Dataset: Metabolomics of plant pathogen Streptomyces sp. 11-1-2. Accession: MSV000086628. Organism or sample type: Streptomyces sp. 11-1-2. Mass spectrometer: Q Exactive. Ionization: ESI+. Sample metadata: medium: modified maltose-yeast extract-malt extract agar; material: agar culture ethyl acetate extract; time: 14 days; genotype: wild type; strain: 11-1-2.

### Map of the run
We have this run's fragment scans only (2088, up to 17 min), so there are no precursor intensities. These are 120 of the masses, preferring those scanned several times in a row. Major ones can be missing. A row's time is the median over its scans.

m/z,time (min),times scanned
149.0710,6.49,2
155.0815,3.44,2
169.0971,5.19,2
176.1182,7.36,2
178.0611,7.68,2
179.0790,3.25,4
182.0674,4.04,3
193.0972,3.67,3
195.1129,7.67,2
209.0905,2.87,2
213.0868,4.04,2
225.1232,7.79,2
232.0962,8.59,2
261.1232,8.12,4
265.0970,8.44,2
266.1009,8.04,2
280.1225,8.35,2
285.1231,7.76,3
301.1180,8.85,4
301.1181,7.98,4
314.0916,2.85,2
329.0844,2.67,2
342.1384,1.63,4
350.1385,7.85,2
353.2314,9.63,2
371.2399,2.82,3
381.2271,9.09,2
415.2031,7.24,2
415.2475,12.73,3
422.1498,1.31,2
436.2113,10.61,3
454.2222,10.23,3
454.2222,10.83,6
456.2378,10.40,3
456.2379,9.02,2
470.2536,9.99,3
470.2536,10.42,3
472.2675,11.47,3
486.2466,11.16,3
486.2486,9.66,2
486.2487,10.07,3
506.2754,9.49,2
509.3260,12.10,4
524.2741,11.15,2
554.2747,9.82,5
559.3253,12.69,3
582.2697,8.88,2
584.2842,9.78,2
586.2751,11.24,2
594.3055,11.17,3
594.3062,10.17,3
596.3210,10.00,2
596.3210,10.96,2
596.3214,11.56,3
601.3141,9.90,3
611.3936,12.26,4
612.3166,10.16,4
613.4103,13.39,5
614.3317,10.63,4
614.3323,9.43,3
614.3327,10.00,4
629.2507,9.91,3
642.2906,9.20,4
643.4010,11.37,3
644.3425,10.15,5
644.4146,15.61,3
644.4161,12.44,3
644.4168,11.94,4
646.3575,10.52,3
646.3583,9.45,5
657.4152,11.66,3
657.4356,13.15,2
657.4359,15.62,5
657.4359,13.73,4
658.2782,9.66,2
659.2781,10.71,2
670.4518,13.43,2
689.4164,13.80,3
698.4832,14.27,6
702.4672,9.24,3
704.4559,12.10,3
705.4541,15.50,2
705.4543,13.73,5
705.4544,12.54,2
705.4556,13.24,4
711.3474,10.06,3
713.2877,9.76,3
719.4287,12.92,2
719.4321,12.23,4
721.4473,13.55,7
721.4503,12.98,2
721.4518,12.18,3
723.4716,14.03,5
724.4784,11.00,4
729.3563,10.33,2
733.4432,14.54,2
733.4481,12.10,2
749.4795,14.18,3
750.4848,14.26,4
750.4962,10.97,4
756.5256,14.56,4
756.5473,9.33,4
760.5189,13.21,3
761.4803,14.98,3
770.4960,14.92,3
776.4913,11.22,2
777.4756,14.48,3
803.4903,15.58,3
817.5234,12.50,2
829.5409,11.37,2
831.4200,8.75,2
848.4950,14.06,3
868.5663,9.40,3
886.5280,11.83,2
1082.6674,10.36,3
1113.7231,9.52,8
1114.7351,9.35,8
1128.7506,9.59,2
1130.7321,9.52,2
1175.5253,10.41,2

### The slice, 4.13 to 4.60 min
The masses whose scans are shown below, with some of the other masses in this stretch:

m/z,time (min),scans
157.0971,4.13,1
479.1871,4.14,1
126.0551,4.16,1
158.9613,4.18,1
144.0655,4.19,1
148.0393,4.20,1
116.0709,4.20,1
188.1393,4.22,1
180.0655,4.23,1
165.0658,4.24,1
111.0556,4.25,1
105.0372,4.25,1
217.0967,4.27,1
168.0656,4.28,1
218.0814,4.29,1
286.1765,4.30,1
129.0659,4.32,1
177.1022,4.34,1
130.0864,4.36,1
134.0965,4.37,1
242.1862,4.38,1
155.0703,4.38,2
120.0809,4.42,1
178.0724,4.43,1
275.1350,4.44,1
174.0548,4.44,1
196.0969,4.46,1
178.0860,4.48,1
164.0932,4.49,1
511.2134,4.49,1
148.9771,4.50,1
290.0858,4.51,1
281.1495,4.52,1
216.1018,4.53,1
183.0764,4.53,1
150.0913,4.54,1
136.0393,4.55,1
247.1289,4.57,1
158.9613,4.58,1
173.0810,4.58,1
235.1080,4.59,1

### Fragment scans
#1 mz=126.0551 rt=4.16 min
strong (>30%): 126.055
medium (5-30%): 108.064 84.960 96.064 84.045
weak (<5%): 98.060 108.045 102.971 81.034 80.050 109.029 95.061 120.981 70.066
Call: Fragment formulas: 109.029 C6H5O2+, 108.045 C6H6NO+, 98.060 C5H8NO+, 84.045 C4H6NO+, 81.034 C5H5O+, 80.050 C5H6N+. Likely formula C6H7NO2 ([M+H]+, ion C6H8NO2+).

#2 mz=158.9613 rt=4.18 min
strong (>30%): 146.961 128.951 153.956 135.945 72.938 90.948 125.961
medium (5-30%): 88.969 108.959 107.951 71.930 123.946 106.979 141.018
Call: Likely salt cluster ion. (p = 0.80)

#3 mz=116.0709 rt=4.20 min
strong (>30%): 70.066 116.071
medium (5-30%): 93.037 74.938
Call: The ion is C5H10NO2+. (p = 0.99) Class: Carboxylic acids and derivatives. May be an in-source fragment.

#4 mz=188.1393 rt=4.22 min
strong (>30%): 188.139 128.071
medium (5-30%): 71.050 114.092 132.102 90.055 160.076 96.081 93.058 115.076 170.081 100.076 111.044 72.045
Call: Assigned ions: 128.071 C6H10NO2+, 114.092 C6H12NO+, 71.050 C4H7O+. The ion is C8H18N3O2+. (p = 1.00)

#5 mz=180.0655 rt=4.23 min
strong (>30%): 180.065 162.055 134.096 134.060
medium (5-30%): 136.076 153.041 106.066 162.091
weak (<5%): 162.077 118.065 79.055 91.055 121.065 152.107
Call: Fragments: 162.055 C9H8NO2+, 136.076 C8H10NO+, 134.060 C8H8NO+, 118.065 C8H8N+, 106.066 C7H8N+, 79.055 C6H7+. Likely formula C9H9NO3 ([M+H]+, ion C9H10NO3+). (p = 0.85)

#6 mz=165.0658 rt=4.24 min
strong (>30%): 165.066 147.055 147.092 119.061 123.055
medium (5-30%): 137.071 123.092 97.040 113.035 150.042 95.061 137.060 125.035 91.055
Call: Peaks explained: 147.055 C8H7N2O+, 119.061 C7H7N2+. The ion is C8H9N2O2+. (p = 0.99)

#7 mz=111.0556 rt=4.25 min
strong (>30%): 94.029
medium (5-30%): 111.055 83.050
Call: Likely formula C5H6N2O ([M+H]+, ion C5H7N2O+). (p = 0.95)

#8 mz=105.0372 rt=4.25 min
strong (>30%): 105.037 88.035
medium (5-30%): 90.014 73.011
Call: Likely formula C4H8OS ([M+H]+, ion C4H9OS+). (p = 0.88)

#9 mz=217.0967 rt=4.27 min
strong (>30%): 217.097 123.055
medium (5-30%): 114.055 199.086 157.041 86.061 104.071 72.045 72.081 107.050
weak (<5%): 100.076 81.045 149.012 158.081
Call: Fragment formulas: 123.055 C6H7N2O+, 114.055 C5H8NO2+. Likely formula C12H12N2O2 ([M+H]+, ion C12H13N2O2+). (p = 0.84)

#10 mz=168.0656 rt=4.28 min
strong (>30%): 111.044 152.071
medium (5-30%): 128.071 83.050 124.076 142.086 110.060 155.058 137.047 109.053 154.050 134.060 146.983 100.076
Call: Fragments: 124.076 C7H10NO+, 111.044 C6H7O2+, 83.050 C5H7O+. The ion is C8H10NO3+. (p = 0.98)

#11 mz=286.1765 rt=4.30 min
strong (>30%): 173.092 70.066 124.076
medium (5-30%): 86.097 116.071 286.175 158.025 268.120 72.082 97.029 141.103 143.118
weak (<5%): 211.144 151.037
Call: Fragments: 173.092 C7H13N2O3+, 124.076 C7H10NO+, 86.097 C5H12N+, 70.066 C4H8N+. Likely formula C13H23N3O4 ([M+H]+, ion C13H24N3O4+). (p = 0.96) Class: Carboxylic acids and derivatives.

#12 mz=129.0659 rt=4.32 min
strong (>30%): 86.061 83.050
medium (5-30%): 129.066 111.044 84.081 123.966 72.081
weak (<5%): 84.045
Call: Peaks explained: 86.061 C4H8NO+, 84.045 C4H6NO+. Likely formula C5H8N2O2 ([M+H]+, ion C5H9N2O2+). (p = 0.96)

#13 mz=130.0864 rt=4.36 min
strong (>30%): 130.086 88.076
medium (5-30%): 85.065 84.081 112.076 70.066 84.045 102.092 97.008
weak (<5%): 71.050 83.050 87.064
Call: Assigned product ions: 88.076 C4H10NO+, 85.065 C5H9O+, 84.081 C5H10N+. Likely formula C6H11NO2 ([M+H]+, ion C6H12NO2+). (p = 0.85)

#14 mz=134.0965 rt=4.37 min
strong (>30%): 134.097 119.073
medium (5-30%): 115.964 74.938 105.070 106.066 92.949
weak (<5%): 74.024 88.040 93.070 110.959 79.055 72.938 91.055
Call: Peaks explained: 106.066 C7H8N+, 105.070 C8H9+. [M+H-H2O]+ of C9H13NO, probably Halostachine, CNCC(O)c1ccccc1. (p = 0.80).
Candidates for C9H13NO [M+H-H2O]+, with the chance of each: Halostachine, CNCC(O)c1ccccc1 0.80 | other 0.20

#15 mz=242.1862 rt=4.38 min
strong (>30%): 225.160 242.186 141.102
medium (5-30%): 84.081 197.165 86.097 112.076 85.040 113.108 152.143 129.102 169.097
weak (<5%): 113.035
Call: Peaks explained: 225.160 C12H21N2O2+, 141.102 C7H13N2O+, 84.081 C5H10N+. Likely formula C12H23N3O2 ([M+H]+, ion C12H24N3O2+). (p = 0.73).
Candidates for C12H23N3O2 [M+H]+, with the chance of each: 3-(4-aminobutyl)-6-(2-methylpropyl)piperazine-2,5-dione, CC(C)CC1NC(=O)C(CCCCN)NC1=O 0.40 | 3-(4-aminobutyl)-6-[(2S)-butan-2-yl]piperazine-2,5-dione, CCC(C)C1NC(=O)C(CCCCN)NC1=O (in silico) 0.10 | other 0.50

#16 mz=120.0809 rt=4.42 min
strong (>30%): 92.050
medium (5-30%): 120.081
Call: The ion is C8H10N+. (p = 1.00)

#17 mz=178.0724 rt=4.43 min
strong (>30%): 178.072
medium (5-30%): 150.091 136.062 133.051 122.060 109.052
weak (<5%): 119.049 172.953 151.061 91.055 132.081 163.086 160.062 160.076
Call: Fragments: 151.061 C6H7N4O+, 136.062 C5H6N5+, 133.051 C6H5N4+. Tentative composition C7H8N5O+. (p = 0.79)

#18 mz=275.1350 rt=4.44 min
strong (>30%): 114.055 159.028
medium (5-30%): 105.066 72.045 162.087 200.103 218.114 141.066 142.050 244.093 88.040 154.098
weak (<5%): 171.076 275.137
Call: Likely formula C10H18N4O5 ([M+H]+, ion C10H19N4O5+). (p = 0.97)

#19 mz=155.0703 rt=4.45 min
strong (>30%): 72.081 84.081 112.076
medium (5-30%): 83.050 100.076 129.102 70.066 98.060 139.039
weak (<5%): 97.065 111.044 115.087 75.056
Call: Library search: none. Formula: undetermined. Fragments with one fitting formula: 139.039 C7H7O3+, 98.060 C5H8NO+, 83.050 C5H7O+.

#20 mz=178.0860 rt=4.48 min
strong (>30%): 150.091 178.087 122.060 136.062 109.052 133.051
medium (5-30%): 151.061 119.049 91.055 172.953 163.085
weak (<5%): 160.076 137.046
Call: Assigned ions: 150.091 C9H12NO+, 122.060 C7H8NO+. The ion is C10H12NO2+. (p = 0.99)

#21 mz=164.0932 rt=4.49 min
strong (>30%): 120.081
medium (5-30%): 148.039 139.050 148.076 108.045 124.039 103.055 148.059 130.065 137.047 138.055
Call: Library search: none. Formula: undetermined. Fragments with one fitting formula: 120.081 C8H10N+, 108.045 C6H6NO+, 103.055 C8H7+. Often a marker: 120.081 (phenylalanine immonium); isomers are possible.

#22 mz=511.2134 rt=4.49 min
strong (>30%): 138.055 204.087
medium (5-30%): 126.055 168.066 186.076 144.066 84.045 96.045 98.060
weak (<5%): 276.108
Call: Fragment formulas: 204.087 C8H14NO5+, 168.066 C8H10NO3+, 138.055 C7H8NO2+, 126.055 C6H8NO2+. The ion is C20H35N2O13+. (p = 1.00) Class: Organooxygen compounds.

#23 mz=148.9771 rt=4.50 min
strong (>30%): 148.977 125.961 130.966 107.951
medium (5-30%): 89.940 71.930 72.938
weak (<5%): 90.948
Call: Likely inorganic or metal-containing ion. (p = 0.80)

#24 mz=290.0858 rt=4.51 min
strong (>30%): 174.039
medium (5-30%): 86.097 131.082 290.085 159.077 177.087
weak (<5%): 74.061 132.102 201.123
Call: Fragment formulas: 174.039 C5H5N5NaO+, 159.077 C6H11N2O3+, 131.082 C5H11N2O2+, 74.061 C3H8NO+. Likely formula C10H13N5O4 ([M+Na]+, ion C10H13N5NaO4+). (p = 0.99).
Candidates for C10H13N5O4 [M+Na]+, with the chance of each: 2'-Deoxyguanosine, N=c1nc(O)c2ncn(C3CC(O)C(CO)O3)c2[nH]1 0.17 | Nc1nc(=O)c2ncn(C3OC(CO)CC3O)c2[nH]1 0.05 | other 0.78

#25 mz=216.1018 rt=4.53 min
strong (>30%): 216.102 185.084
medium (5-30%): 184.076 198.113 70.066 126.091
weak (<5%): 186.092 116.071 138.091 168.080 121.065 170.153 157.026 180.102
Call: The ion is C13H14NO2+. (p = 0.99)

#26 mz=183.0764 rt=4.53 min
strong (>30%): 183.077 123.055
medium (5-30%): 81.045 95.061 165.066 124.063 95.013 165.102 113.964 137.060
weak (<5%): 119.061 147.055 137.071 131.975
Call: Peaks explained: 123.055 C6H7N2O+, 95.061 C5H7N2+, 81.045 C4H5N2+. Likely formula C8H10N2O3 ([M+H]+, ion C8H11N2O3+). (p = 0.85)

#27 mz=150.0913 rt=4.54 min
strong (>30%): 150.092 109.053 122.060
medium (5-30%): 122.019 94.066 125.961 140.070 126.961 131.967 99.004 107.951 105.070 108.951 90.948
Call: Assigned ions: 122.060 C7H8NO+, 94.066 C6H8N+. Likely formula C9H11NO ([M+H]+, ion C9H12NO+). (p = 0.84)

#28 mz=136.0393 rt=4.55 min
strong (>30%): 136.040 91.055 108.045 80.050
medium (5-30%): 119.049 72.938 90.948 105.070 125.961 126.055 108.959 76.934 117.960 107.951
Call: The ion is C7H6NO2+.

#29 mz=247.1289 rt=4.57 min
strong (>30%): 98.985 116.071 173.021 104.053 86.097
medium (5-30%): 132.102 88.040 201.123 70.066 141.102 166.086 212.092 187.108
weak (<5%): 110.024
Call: Assigned product ions: 201.123 C9H17N2O3+, 132.102 C6H14NO2+, 116.071 C5H10NO2+, 88.040 C3H6NO2+, 86.097 C5H12N+, 70.066 C4H8N+. [M+H]+ of C10H18N2O5; a weak lead is aspartylleucine, CC(C)CC(NC(=O)C(N)CC(=O)O)C(=O)O or something close to it. Much of the strong signal is not assigned to this ion.

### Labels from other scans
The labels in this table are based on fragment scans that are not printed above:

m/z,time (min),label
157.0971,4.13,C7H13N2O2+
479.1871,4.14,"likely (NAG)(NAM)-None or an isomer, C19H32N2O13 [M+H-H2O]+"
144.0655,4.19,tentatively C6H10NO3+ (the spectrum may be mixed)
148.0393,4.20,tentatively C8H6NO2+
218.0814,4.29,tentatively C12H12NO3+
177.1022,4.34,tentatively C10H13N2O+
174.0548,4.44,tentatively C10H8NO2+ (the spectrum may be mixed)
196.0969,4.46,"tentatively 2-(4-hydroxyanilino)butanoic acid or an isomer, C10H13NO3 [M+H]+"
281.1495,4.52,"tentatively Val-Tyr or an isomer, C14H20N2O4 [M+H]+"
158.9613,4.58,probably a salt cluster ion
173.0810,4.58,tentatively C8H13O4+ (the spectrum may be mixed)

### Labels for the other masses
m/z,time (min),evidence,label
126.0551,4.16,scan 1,probably C6H7NO2 [M+H]+
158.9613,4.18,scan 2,probably a salt cluster ion
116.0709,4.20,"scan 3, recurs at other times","C5H10NO2+ (perhaps background, or a peak's tail)"
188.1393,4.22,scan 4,C8H18N3O2+
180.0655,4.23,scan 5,probably C9H9NO3 [M+H]+
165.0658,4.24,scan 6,C8H9N2O2+
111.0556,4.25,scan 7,probably C5H6N2O [M+H]+
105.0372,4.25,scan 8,probably C4H8OS [M+H]+
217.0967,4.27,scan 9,probably C12H12N2O2 [M+H]+
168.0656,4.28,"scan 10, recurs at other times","C8H10NO3+ (perhaps background, or a peak's tail)"
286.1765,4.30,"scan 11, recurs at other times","probably C13H23N3O4 [M+H]+ (perhaps background, or a peak's tail)"
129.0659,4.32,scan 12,probably C5H8N2O2 [M+H]+
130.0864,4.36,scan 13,probably C6H11NO2 [M+H]+
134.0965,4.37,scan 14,"likely Halostachine, C9H13NO [M+H-H2O]+"
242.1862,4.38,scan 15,probably C12H23N3O2 [M+H]+
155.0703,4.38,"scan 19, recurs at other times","not assigned (perhaps background, or a peak's tail)"
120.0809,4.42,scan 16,C8H10N+
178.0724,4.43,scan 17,tentatively C7H8N5O+
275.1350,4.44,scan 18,probably C10H18N4O5 [M+H]+
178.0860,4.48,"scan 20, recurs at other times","C10H12NO2+ (perhaps background, or a peak's tail)"
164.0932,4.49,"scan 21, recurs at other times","not assigned (perhaps background, or a peak's tail)"
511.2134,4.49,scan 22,C20H35N2O13+
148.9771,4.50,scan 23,probably an inorganic or metal-containing ion
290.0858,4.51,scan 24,probably C10H13N5O4 [M+Na]+
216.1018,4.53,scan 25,C13H14NO2+
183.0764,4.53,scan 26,probably C8H10N2O3 [M+H]+
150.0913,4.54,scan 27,probably C9H11NO [M+H]+
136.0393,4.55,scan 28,probably C7H6NO2+
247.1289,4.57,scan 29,"tentatively aspartylleucine or an isomer, C10H18N2O5 [M+H]+ (the spectrum may be mixed)"
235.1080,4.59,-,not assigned